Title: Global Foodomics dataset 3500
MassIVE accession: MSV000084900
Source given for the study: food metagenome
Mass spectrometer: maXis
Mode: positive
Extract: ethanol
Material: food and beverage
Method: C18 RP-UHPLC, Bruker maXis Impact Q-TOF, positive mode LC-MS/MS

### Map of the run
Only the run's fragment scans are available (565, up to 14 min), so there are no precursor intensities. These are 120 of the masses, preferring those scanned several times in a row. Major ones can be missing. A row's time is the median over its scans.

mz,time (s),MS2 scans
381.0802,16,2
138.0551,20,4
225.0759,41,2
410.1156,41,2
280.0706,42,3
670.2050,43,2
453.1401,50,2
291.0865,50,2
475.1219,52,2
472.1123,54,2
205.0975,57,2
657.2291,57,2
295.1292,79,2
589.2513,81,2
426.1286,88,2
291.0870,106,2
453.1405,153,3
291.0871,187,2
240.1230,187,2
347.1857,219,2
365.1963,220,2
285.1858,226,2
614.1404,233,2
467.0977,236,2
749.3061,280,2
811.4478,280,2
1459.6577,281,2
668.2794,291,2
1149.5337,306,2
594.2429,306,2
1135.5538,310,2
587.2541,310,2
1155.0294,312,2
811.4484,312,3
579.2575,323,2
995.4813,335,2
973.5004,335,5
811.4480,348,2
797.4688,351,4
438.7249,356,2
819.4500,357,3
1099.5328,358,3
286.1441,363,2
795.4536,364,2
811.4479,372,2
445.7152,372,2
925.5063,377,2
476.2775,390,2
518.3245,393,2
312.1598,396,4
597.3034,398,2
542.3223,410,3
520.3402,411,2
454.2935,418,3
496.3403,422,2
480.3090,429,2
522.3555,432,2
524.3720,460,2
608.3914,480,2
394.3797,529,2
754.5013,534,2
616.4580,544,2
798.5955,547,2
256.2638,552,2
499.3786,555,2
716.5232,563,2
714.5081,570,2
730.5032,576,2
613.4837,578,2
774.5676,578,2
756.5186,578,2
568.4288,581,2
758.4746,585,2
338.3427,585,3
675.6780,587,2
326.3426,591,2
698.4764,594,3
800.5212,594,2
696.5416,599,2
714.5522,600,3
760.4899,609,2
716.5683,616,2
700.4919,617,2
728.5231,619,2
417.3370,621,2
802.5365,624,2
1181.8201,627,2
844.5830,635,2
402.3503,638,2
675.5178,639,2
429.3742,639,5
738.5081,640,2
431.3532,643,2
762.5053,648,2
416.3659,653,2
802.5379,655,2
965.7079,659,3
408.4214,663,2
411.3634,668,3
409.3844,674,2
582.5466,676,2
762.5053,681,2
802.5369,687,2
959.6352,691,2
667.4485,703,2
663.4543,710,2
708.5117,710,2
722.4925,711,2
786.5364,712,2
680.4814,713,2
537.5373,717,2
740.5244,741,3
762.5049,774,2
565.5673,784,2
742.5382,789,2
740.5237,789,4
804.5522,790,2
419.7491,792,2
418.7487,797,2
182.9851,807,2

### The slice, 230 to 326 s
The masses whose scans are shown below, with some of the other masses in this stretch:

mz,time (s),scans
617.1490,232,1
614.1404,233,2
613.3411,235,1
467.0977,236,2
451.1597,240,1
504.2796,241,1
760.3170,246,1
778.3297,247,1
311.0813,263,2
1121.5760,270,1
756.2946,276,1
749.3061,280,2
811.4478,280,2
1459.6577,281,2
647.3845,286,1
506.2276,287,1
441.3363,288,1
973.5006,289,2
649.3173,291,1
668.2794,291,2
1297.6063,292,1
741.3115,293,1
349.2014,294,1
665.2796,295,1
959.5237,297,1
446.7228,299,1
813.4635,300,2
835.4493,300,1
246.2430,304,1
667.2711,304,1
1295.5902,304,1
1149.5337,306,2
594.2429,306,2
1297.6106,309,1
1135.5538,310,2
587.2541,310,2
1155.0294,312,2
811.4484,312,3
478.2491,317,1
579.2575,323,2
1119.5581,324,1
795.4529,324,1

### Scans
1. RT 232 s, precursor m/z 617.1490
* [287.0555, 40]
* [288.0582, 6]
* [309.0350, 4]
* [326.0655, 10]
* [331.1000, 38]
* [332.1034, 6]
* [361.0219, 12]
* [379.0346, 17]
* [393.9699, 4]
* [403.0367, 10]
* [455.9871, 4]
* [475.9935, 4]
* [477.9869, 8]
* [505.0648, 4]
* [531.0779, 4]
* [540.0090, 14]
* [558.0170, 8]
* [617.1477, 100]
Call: Likely formula C27H30O15 ([M+Na]+, ion C27H30NaO15+).
Annotated peaks:
287.0555 C15H11O6+
331.1000 C12H20NaO9+
617.1477 precursor

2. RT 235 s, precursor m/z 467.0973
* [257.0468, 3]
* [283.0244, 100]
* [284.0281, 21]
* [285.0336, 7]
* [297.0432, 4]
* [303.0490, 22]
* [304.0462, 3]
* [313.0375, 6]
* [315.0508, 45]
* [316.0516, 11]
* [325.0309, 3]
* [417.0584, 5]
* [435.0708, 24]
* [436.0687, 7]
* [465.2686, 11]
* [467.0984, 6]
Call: Tentative formulas, best first: C16H23N2O12S+, score 0.09. Neutral losses: CH4O to 435.0708.

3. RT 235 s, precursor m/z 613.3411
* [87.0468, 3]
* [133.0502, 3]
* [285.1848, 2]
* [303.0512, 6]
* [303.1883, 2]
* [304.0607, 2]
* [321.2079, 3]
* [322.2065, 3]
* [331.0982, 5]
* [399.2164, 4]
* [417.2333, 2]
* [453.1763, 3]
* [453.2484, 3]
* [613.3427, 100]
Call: Composition C26H54NaO14+; not identified further. This ion alone may not settle the call.

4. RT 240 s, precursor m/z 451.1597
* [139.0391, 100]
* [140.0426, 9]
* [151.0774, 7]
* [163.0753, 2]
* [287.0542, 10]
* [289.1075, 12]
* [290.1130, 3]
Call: Likely formula C22H26O10 ([M+H]+, ion C22H27O10+). Class: Flavonoids.
Annotated peaks:
139.0391 C7H7O3+
287.0542 C15H11O6+
289.1075 C16H17O5+

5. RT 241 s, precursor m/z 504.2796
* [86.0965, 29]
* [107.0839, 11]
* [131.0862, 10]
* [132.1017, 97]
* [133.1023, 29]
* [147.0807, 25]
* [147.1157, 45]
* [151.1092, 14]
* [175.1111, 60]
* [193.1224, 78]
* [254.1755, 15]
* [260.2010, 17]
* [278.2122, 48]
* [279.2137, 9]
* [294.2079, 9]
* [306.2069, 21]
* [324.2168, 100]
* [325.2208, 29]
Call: Likely formula C24H41NO10 ([M+H]+, ion C24H42NO10+).
Annotated peaks:
86.0965 C5H12N+
131.0862 C10H11+
132.1017 C6H14NO2+
147.0807 C10H11O+
175.1111 C12H15O+
193.1224 C12H17O2+
254.1755 C14H24NO3+
260.2010 C17H26NO+
278.2122 C17H28NO2+
294.2079 C17H28NO3+
306.2069 C18H28NO3+
324.2168 C18H30NO4+
Ranked candidates for C24H41NO10 [M+H]+:
CCC(C)C(NC(=O)CC1CCC(O)C1CC=CCCOC1OC(CO)C(O)C(O)C1O)C(=O)O, p=0.23
none of these, p=0.77

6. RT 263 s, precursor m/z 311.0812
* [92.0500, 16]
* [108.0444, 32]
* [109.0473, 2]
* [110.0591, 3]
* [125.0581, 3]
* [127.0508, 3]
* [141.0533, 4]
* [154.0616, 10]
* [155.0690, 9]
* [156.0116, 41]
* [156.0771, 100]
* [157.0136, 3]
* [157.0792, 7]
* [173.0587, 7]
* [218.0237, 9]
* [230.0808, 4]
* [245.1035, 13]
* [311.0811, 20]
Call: [M+H]+ of C12H14N4O4S, probably Sulfadimethoxine, COc1cc(NS(=O)(=O)c2ccc(N)cc2)nc(OC)n1. Class: Benzene and substituted derivatives.
Annotated peaks:
92.0500 C6H6N+ from *c1ccc(N)cc1
108.0444 C6H6NO+
154.0616 C6H8N3O2+ from *Nc1cc(OC)nc(OC)n1
156.0116 C6H6NO2S+ from *S(=O)(=O)c1ccc(N)cc1
156.0771 C6H10N3O2+ from *Nc1cc(OC)nc(OC)n1
218.0237 C6H8N3O4S+ from *S(=O)(=O)Nc1cc(OC)nc(OC)n1
245.1035 C12H13N4O2+ loss of H2O2S
311.0811 precursor
Ranked candidates for C12H14N4O4S [M+H]+:
Sulfadimethoxine, COc1cc(NS(=O)(=O)c2ccc(N)cc2)nc(OC)n1, p=0.79
sulphamoprine, COc1cc(OC)nc(NS(=O)(=O)c2ccc(N)cc2)n1, p=0.09
Sulfadoxine, COc1ncnc(NS(=O)(=O)c2ccc(N)cc2)c1OC, p=0.05
none of these, p=0.07

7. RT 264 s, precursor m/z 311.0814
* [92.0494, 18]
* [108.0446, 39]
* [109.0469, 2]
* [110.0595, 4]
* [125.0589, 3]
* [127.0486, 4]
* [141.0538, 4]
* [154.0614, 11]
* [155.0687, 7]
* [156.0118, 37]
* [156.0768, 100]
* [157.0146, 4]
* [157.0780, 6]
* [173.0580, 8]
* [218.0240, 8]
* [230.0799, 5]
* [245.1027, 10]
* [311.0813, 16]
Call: [M+H]+ of C12H14N4O4S, probably Sulfadimethoxine, COc1cc(NS(=O)(=O)c2ccc(N)cc2)nc(OC)n1.
Annotated peaks:
92.0494 C6H6N+ from *c1ccc(N)cc1
108.0446 C6H6NO+
154.0614 C6H8N3O2+ from *Nc1cc(OC)nc(OC)n1
156.0118 C6H6NO2S+ from *S(=O)(=O)c1ccc(N)cc1
156.0768 C6H10N3O2+ from *Nc1cc(OC)nc(OC)n1
218.0240 C6H8N3O4S+ from *S(=O)(=O)Nc1cc(OC)nc(OC)n1
245.1027 C12H13N4O2+ loss of H2O2S
311.0813 precursor
Ranked candidates for C12H14N4O4S [M+H]+:
Sulfadimethoxine, COc1cc(NS(=O)(=O)c2ccc(N)cc2)nc(OC)n1, p=0.79
sulphamoprine, COc1cc(OC)nc(NS(=O)(=O)c2ccc(N)cc2)n1, p=0.09
Sulfadoxine, COc1ncnc(NS(=O)(=O)c2ccc(N)cc2)c1OC, p=0.05
none of these, p=0.07

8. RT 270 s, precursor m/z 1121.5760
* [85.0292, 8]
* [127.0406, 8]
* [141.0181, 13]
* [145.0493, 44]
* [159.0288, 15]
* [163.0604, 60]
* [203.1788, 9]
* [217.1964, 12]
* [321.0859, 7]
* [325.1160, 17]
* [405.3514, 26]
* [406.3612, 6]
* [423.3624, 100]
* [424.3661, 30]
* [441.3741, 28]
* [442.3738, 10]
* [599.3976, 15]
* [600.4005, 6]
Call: [M+H]+ of C54H88O24; a weak lead is Camellioside D, CC1(C)CCC2(CO)C(O)CC3(C)C(=CCC4C5(C)CCC(OC6OC(C(=O)O)C(O)C(OC7OC(CO)C(O)C(O)C7OC7OC(CO)C(O)C(O)C7O)C6OC6OC(CO)C(O)C(O)C6O)C(C)(C)C5CCC43C)C2C1 or something close to it. Class: Prenol lipids.
Annotated peaks:
85.0292 C4H5O2+
141.0181 C6H5O4+
145.0493 C6H9O4+
159.0288 C6H7O5+
163.0604 C6H11O5+
203.1788 C15H23+
405.3514 C30H45+
423.3624 C30H47O+
441.3741 C30H49O2+
Ranked candidates for C54H88O24 [M+H]+:
Camellioside D, CC1(C)CCC2(CO)C(O)CC3(C)C(=CCC4C5(C)CCC(OC6OC(C(=O)O)C(O)C(OC7OC(CO)C(O)C(O)C7OC7OC(CO)C(O)C(O)C7O)C6OC6OC(CO)C(O)C(O)C6O)C(C)(C)C5CCC43C)C2C1, p=0.07
CC1(C)CC(OC2OC(CO)C(O)C(O)C2O)C2(C)CCC3(C)C(=CCC4C5(C)CCC(OC6OC(C(=O)O)C(O)C(O)C6OC6OC(CO)C(O)C(O)C6OC6OC(CO)C(O)C(O)C6O)C(C)(CO)C5CCC43C)C2C1 (in silico), p=0.03
none of these, p=0.90

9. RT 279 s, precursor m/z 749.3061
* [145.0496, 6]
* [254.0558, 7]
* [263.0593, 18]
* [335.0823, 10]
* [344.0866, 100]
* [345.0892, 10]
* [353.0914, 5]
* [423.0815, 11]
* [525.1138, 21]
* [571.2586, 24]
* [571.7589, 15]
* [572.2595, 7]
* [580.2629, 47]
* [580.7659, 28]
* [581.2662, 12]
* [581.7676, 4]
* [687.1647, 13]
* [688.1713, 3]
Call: Tentative formulas, best first: C41H46N2NaO10+, score 0.08.

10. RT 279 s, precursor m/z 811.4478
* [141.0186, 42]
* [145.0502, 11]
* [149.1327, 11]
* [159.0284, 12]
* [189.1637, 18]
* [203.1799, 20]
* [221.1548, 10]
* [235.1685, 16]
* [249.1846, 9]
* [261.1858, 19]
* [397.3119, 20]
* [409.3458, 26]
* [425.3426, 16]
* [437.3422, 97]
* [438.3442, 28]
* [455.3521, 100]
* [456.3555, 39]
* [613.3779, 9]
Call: Likely formula C42H66O15 ([M+H]+, ion C42H67O15+). Class: Prenol lipids.
Annotated peaks:
141.0186 C6H5O4+
145.0502 C6H9O4+
149.1327 C11H17+
159.0284 C6H7O5+
189.1637 C14H21+
203.1799 C15H23+
221.1548 C14H21O2+
235.1685 C15H23O2+
249.1846 C16H25O2+
261.1858 C17H25O2+
397.3119 C27H41O2+
409.3458 C29H45O+
425.3426 C29H45O2+
437.3422 C30H45O2+
455.3521 C30H47O3+
613.3779 C29H57O13+
Ranked candidates for C42H66O15 [M+H]+:
Azukisaponin III, CC1(C(=O)O)CCC2(C)CCC3(C)C(=CCC4C5(C)CCC(OC6OC(C(=O)O)C(O)C(O)C6OC6OC(CO)C(O)C(O)C6O)C(C)(CO)C5CCC43C)C2C1, p=0.07
Spinasaponin B, CC1(C)CCC2(C(=O)O)CCC3(C)C(=CCC4C5(C)CCC(OC6OC(C(=O)O)C(O)C(OC7OC(CO)C(O)C(O)C7O)C6O)C(C)(CO)C5CCC43C)C2C1, p=0.05
none of these, p=0.88

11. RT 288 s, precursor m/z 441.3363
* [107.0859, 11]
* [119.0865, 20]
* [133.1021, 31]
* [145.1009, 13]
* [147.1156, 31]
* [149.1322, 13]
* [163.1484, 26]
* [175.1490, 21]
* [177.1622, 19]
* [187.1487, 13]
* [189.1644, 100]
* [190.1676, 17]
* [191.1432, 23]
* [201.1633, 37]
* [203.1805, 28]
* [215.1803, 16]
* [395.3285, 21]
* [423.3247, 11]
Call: Composition C29H45O3+; not identified further.
Annotated peaks:
107.0859 C8H11+
119.0865 C9H11+
133.1021 C10H13+
145.1009 C11H13+
149.1322 C11H17+
163.1484 C12H19+
175.1490 C13H19+
187.1487 C14H19+
189.1644 C14H21+
191.1432 C13H19O+
201.1633 C15H21+
203.1805 C15H23+
215.1803 C16H23+
423.3247 C29H43O2+ loss of H2O

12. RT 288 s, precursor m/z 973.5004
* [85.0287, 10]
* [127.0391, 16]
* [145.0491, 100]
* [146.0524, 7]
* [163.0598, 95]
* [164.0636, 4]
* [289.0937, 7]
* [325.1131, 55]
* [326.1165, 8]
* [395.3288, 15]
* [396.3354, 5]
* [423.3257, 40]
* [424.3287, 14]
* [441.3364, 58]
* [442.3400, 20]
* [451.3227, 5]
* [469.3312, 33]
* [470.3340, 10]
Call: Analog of Saponarioside L (CC1(C)CCC2(C(=O)OC3OC(COC4OC(CO)C(O)C(O)C4O)C(O)C(OC4OC(CO)C(O)C(O)C4O)C3O)CCC3(C)C(=CCC4C5(C)CCC(OC6OCC(O)C(O)C6O)C(C)(C(=O)O)C5CCC43C)C2C1); mass difference -132.0423, -C5H8O4. 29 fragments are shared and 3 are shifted. So [M+H]+ of C48H76O20. Suggests a pentose removed. Treat the relationship as a lead only.
Annotated peaks:
85.0287 C4H5O2+
127.0391 C6H7O3+
145.0491 C6H9O4+
163.0598 C6H11O5+
325.1131 C12H21O10+
423.3257 C29H43O2+
441.3364 C29H45O3+
451.3227 C30H43O3+
469.3312 C30H45O4+

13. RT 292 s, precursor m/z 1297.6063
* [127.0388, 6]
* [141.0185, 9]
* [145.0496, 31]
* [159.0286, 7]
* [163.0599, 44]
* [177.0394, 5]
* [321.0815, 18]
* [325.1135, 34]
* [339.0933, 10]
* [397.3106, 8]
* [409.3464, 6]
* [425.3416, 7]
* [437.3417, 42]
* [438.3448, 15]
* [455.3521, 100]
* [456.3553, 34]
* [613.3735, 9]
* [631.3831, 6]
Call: [M+H]+ of C60H96O30; a weak lead is Ladyginoside D, CC1(C)CCC2(C(=O)OC3OC(COC4OC(CO)C(OC5OC(CO)C(O)C(O)C5O)C(O)C4O)C(O)C(O)C3O)CCC3(C)C(=CCC4C5(C)CCC(OC6OC(C(=O)O)C(OC7OC(CO)C(O)C(O)C7O)C(O)C6O)C(C)(CO)C5CCC43C)C2C1 or something close to it.
Annotated peaks:
127.0388 C6H7O3+
141.0185 C6H5O4+
145.0496 C6H9O4+
159.0286 C6H7O5+
163.0599 C6H11O5+
177.0394 C6H9O6+
321.0815 C12H17O10+
325.1135 C12H21O10+
339.0933 C12H19O11+
397.3106 C27H41O2+
409.3464 C29H45O+
425.3416 C29H45O2+
437.3417 C30H45O2+
455.3521 C30H47O3+

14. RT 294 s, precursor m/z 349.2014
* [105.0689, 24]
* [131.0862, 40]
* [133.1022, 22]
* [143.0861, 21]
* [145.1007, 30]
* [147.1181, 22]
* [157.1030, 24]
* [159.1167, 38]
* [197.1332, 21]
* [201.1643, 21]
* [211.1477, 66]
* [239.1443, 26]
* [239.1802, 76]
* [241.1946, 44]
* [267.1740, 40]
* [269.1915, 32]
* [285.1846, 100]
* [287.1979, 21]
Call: Likely formula C20H28O5 ([M+H]+, ion C20H29O5+).
Annotated peaks:
131.0862 C10H11+
133.1022 C10H13+
143.0861 C11H11+
145.1007 C11H13+
159.1167 C12H15+
197.1332 C15H17+
201.1643 C15H21+
211.1477 C16H19+
239.1443 C17H19O+
239.1802 C18H23+
241.1946 C18H25+
267.1740 C19H23O+
285.1846 C19H25O2+ loss of CH2O2 + H2O
Ranked candidates for C20H28O5 [M+H]+:
Gibberellin A14, C=C1CC23CC1CCC2C1(C)CCC(O)C(C)(C(=O)O)C1C3C(=O)O, p=0.16
C=CCC12CC(C)CCC1C13CCC(O)C(C)(C(=O)O1)C3C2C(=O)O, p=0.05
C=C1CC23CC1CCC2C1(C)CCCC(C)(C(=O)O)C1(O)C3C(=O)O, p=0.03
none of these, p=0.76

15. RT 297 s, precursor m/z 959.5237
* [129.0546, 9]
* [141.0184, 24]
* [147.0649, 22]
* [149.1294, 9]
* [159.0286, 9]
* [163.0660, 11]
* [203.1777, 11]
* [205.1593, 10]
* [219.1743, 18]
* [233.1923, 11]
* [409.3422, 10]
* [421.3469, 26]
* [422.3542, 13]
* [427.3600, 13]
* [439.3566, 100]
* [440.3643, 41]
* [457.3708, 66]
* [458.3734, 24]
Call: [M+H]+ of C48H78O19; a weak lead is CC1OC(OC2C(OC3C(OC4CCC5(C)C(CCC6(C)C5CC=C5C7CC(C)(CO)CC(O)C7(C)CCC56C)C4(C)CO)OC(C(=O)O)C(O)C3O)OC(CO)C(O)C2O)C(O)C(O)C1O or something close to it.
Annotated peaks:
129.0546 C6H9O3+
141.0184 C6H5O4+
147.0649 C6H11O4+
159.0286 C6H7O5+
205.1593 C14H21O+
219.1743 C15H23O+
421.3469 C30H45O+
422.3542 C30H46O+•
439.3566 C30H47O2+
440.3643 C30H48O2+•
Ranked candidates for C48H78O19 [M+H]+:
CC1OC(OC2C(OC3C(OC4CCC5(C)C(CCC6(C)C5CC=C5C7CC(C)(CO)CC(O)C7(C)CCC56C)C4(C)CO)OC(C(=O)O)C(O)C3O)OC(CO)C(O)C2O)C(O)C(O)C1O, p=0.26
soyasaponin A3, CC1OC(OC2C(OC3C(OC4CCC5(C)C(CCC6(C)C5CC=C5C7CC(C)(C)C(O)C(O)C7(C)CCC56C)C4(C)CO)OC(C(=O)O)C(O)C3O)OC(CO)C(O)C2O)C(O)C(O)C1O, p=0.11
CC1OC(OC2C(OC3C(OC4CCC5(C)C(CCC6(C)C5CC=C5C7CC(C)(CO)C(C)C(O)C7(C)CCC56C)C4CO)OC(C(=O)O)C(O)C3O)OC(CO)C(O)C2O)C(O)C(O)C1O, p=0.05
none of these, p=0.58

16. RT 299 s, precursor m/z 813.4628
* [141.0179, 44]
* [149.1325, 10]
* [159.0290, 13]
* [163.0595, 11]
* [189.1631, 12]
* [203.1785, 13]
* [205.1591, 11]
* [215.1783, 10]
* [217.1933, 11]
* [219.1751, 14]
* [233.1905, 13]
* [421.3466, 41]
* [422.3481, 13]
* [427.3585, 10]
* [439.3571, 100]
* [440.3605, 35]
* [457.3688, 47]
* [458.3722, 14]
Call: [M+H]+ of C42H68O15; a weak lead is Kudzusaponin SA1, CC1(C)CC2C3=CCC4C5(C)CCC(OC6OC(C(=O)O)C(O)C(O)C6OC6OC(CO)C(O)C(O)C6O)C(C)(CO)C5CCC4(C)C3(C)CCC2(C)C(O)C1O or something close to it.
Annotated peaks:
141.0179 C6H5O4+
149.1325 C11H17+
159.0290 C6H7O5+
163.0595 C6H11O5+
189.1631 C14H21+
205.1591 C14H21O+
219.1751 C15H23O+
233.1905 C16H25O+
421.3466 C30H45O+
427.3585 C29H47O2+
439.3571 C30H47O2+
457.3688 C30H49O3+
Ranked candidates for C42H68O15 [M+H]+:
Kudzusaponin SA1, CC1(C)CC2C3=CCC4C5(C)CCC(OC6OC(C(=O)O)C(O)C(O)C6OC6OC(CO)C(O)C(O)C6O)C(C)(CO)C5CCC4(C)C3(C)CCC2(C)C(O)C1O, p=0.35
CC1(CO)CCC2(CO)C(O)CC3(C)C(=CCC4C5(C)CCC(OC6OC(C(=O)O)C(O)C(OC7OC(CO)C(O)C(O)C7O)C6O)C(C)(C)C5CCC43C)C2C1, p=0.04
CC1(CO)CC(O)C2(C)CCC3(C)C(=CCC4C5(C)CCC(OC6OC(C(=O)O)C(O)C(O)C6OC6OC(CO)C(O)C(O)C6O)C(C)(CO)C5CCC43C)C2C1, p=0.04
none of these, p=0.57

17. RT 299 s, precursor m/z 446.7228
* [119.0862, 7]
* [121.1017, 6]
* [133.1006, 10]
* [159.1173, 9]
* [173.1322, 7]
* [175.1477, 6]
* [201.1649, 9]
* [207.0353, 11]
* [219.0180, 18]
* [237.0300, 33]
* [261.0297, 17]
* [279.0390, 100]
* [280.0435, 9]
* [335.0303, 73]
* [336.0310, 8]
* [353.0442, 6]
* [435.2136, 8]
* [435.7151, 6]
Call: Small ions: 173.1322 C13H17+, 159.1173 C12H15+, 133.1006 C10H13+, 121.1017 C9H13+, 119.0862 C9H11+.

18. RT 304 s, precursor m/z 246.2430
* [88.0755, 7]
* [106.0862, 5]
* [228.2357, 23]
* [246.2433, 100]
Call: Composition C14H32NO2+; not identified further.

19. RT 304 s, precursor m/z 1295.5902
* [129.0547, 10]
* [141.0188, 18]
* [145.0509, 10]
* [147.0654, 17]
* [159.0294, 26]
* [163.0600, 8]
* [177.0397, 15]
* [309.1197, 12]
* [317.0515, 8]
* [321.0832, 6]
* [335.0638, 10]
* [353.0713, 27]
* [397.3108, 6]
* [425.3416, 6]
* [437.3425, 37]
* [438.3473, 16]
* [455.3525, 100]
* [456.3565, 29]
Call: Composition C60H95O30+; not identified further.
Annotated peaks:
129.0547 C6H9O3+
141.0188 C6H5O4+
147.0654 C6H11O4+
159.0294 C6H7O5+
163.0600 C6H11O5+
177.0397 C6H9O6+
309.1197 C12H21O9+
317.0515 C12H13O10+
321.0832 C12H17O10+
353.0713 C12H17O12+
397.3108 C27H41O2+
425.3416 C29H45O2+
437.3425 C30H45O2+
455.3525 C30H47O3+

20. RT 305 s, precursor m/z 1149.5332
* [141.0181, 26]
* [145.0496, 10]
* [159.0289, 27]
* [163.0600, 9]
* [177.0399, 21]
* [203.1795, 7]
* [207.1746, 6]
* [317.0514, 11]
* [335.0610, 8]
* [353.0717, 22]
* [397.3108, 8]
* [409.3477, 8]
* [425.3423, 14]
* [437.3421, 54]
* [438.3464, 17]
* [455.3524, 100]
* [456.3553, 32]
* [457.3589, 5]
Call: Composition C54H85O26+; not identified further. Class: Prenol lipids.
Annotated peaks:
141.0181 C6H5O4+
145.0496 C6H9O4+
159.0289 C6H7O5+
163.0600 C6H11O5+
177.0399 C6H9O6+
203.1795 C15H23+
207.1746 C14H23O+
317.0514 C12H13O10+
335.0610 C12H15O11+
353.0717 C12H17O12+
397.3108 C27H41O2+
409.3477 C29H45O+
425.3423 C29H45O2+
437.3421 C30H45O2+
455.3524 C30H47O3+

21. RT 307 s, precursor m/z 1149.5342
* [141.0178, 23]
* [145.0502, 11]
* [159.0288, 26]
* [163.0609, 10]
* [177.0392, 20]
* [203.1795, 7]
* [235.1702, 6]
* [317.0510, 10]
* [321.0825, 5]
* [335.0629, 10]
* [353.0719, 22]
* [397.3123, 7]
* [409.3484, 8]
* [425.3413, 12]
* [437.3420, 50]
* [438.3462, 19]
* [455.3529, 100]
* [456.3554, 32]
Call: Composition C54H85O26+; not identified further.
Annotated peaks:
141.0178 C6H5O4+
145.0502 C6H9O4+
159.0288 C6H7O5+
163.0609 C6H11O5+
177.0392 C6H9O6+
203.1795 C15H23+
235.1702 C15H23O2+
317.0510 C12H13O10+
321.0825 C12H17O10+
353.0719 C12H17O12+
409.3484 C29H45O+
425.3413 C29H45O2+
437.3420 C30H45O2+
455.3529 C30H47O3+

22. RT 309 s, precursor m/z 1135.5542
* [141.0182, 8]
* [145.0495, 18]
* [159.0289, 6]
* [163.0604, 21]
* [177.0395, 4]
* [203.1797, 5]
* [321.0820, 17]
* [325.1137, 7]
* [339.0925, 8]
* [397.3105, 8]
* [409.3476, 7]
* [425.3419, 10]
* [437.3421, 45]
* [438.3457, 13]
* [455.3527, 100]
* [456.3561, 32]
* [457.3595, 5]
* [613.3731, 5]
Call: Likely formula C54H86O25 ([M+H]+, ion C54H87O25+). Class: Prenol lipids.
Annotated peaks:
141.0182 C6H5O4+
145.0495 C6H9O4+
159.0289 C6H7O5+
163.0604 C6H11O5+
177.0395 C6H9O6+
203.1797 C15H23+
321.0820 C12H17O10+
325.1137 C12H21O10+
339.0925 C12H19O11+
397.3105 C27H41O2+
409.3476 C29H45O+
425.3419 C29H45O2+
437.3421 C30H45O2+
455.3527 C30H47O3+

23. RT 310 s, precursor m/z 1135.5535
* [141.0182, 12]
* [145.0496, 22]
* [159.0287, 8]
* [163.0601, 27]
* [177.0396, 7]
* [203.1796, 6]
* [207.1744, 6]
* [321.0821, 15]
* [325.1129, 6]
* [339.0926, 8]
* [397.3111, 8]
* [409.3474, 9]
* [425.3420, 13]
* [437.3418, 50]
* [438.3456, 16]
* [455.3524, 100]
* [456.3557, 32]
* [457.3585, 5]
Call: Likely formula C54H86O25 ([M+H]+, ion C54H87O25+). Class: Prenol lipids.
Annotated peaks:
141.0182 C6H5O4+
145.0496 C6H9O4+
159.0287 C6H7O5+
163.0601 C6H11O5+
177.0396 C6H9O6+
203.1796 C15H23+
207.1744 C14H23O+
321.0821 C12H17O10+
325.1129 C12H21O10+
339.0926 C12H19O11+
397.3111 C27H41O2+
409.3474 C29H45O+
425.3420 C29H45O2+
437.3418 C30H45O2+
455.3524 C30H47O3+

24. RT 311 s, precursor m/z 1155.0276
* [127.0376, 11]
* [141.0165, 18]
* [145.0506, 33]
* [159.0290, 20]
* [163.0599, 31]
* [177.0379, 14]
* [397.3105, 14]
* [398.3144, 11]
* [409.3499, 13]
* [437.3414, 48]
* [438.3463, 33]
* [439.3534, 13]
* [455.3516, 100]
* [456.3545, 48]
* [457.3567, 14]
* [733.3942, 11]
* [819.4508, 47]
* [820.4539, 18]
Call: Small ions: 159.0290 C6H7O5+.

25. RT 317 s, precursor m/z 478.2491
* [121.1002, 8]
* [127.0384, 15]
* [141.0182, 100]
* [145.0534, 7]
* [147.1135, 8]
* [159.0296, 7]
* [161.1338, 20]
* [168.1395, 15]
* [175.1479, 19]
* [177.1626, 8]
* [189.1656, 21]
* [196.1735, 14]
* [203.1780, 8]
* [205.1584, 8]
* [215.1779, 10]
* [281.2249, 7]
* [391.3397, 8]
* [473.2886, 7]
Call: Small ions: 147.1135 C6H15N2O2+.

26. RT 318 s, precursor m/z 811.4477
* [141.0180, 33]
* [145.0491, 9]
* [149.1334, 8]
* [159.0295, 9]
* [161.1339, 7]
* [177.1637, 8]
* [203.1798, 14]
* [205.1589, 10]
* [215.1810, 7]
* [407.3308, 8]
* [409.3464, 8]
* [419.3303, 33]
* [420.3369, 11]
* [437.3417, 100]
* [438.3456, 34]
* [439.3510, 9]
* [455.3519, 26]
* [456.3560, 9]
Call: Likely formula C42H66O15 ([M+H]+, ion C42H67O15+).
Annotated peaks:
141.0180 C6H5O4+
145.0491 C6H9O4+
149.1334 C11H17+
159.0295 C6H7O5+
177.1637 C13H21+
203.1798 C15H23+
205.1589 C14H21O+
407.3308 C29H43O+
409.3464 C29H45O+
419.3303 C30H43O+
437.3417 C30H45O2+
455.3519 C30H47O3+
Ranked candidates for C42H66O15 [M+H]+:
Azukisaponin III, CC1(C(=O)O)CCC2(C)CCC3(C)C(=CCC4C5(C)CCC(OC6OC(C(=O)O)C(O)C(O)C6OC6OC(CO)C(O)C(O)C6O)C(C)(CO)C5CCC43C)C2C1, p=0.12
none of these, p=0.88

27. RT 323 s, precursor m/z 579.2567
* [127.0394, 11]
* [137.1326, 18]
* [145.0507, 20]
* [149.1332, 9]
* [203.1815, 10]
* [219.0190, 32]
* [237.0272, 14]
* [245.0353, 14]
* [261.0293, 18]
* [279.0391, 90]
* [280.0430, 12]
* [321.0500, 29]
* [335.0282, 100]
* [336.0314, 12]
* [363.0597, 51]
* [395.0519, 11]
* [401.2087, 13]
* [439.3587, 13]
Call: Small ions: 149.1332 C11H17+, 137.1326 C10H17+, 127.0394 C6H7O3+.

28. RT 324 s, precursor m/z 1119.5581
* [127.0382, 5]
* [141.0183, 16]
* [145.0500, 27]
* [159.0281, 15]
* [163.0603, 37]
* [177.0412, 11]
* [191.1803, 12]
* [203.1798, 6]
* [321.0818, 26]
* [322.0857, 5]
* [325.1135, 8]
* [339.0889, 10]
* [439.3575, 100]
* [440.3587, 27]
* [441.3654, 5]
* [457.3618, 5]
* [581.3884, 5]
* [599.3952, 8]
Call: Likely formula C54H86O24 ([M+H]+, ion C54H87O24+). Class: Prenol lipids.
Annotated peaks:
127.0382 C6H7O3+
141.0183 C6H5O4+
145.0500 C6H9O4+
159.0281 C6H7O5+
163.0603 C6H11O5+
191.1803 C14H23+
203.1798 C15H23+
321.0818 C12H17O10+
325.1135 C12H21O10+
439.3575 C30H47O2+
Ranked candidates for C54H86O24 [M+H]+:
Calendulaglycoside A, CC1(C)CCC2(C(=O)OC3OC(CO)C(O)C(O)C3O)CCC3(C)C(=CCC4C5(C)CCC(OC6OC(C(=O)O)C(O)C(OC7OC(CO)C(O)C(O)C7O)C6OC6OC(CO)C(O)C(O)C6O)C(C)(C)C5CCC43C)C2C1, p=0.06
CC1(C)CCC2(C(=O)OC3OC(CO)C(O)C(O)C3O)CCC3(C)C(=CCC4C5(C)CCC(OC6OC(C(=O)O)C(OC7OC(CO)C(O)C(O)C7O)C(O)C6OC6OC(CO)C(O)C(O)C6O)C(C)(C)C5CCC43C)C2C1, p=0.04
Sandrosaponin IX, CC1(C)CCC2(C(=O)OC3OC(CO)C(O)C(O)C3O)CCC3(C)C(=CCC4C5(C)CCC(OC6OC(C(=O)O)C(O)C(O)C6OC6OC(CO)C(O)C(O)C6OC6OC(CO)C(O)C(O)C6O)C(C)(C)C5CCC43C)C2C1, p=0.03
none of these, p=0.87

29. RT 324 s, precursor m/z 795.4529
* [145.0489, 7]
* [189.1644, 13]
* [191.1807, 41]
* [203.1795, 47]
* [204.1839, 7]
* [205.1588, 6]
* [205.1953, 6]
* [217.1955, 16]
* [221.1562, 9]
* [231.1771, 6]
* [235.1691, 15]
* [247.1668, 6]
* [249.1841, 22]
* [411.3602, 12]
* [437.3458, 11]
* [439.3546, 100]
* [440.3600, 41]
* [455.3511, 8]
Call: Composition C42H67O14+; not identified further.

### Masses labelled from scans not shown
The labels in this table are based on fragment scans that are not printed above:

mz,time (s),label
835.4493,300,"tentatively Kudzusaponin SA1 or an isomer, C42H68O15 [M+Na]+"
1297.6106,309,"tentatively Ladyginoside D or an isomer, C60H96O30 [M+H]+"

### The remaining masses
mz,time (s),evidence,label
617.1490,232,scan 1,probably C27H30O15 [M+Na]+
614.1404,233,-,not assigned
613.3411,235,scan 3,probably C26H54NaO14+
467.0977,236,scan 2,not assigned
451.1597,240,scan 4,probably C22H26O10 [M+H]+
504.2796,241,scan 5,probably C24H41NO10 [M+H]+
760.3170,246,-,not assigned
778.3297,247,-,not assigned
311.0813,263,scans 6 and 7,"likely Sulfadimethoxine, C12H14N4O4S [M+H]+, often an added standard"
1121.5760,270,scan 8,"tentatively Camellioside D or an isomer, C54H88O24 [M+H]+"
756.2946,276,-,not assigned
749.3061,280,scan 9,not assigned
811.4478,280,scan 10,probably C42H66O15 [M+H]+
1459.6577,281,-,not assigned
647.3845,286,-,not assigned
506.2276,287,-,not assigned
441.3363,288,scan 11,C29H45O3+
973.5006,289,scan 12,probably C48H76O20 [M+H]+
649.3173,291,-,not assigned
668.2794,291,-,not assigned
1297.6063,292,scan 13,"tentatively Ladyginoside D or an isomer, C60H96O30 [M+H]+"
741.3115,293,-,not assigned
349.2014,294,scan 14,probably C20H28O5 [M+H]+
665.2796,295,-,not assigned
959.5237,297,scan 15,"tentatively CC1OC(OC2C(OC3C(OC4CCC5(C)C(CCC6(C)C5CC=C5C7CC(C)(CO)CC(O)C7(C)CCC56C)C4(C)CO)OC(C(=O)O)C(O)C3O)OC(CO)C(O)C2O)C(O)C(O)C1O or an isomer, C48H78O19 [M+H]+"
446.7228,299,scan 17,not assigned
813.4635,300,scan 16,"tentatively Kudzusaponin SA1 or an isomer, C42H68O15 [M+H]+"
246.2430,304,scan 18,probably C14H32NO2+
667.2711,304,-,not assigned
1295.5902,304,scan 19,C60H95O30+
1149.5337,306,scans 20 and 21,C54H85O26+
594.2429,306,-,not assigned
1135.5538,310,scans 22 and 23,probably C54H86O25 [M+H]+
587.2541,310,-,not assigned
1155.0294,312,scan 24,not assigned
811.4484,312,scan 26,probably C42H66O15 [M+H]+
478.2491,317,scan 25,not assigned
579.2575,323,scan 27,not assigned
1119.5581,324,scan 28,probably C54H86O24 [M+H]+
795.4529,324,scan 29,probably C42H67O14+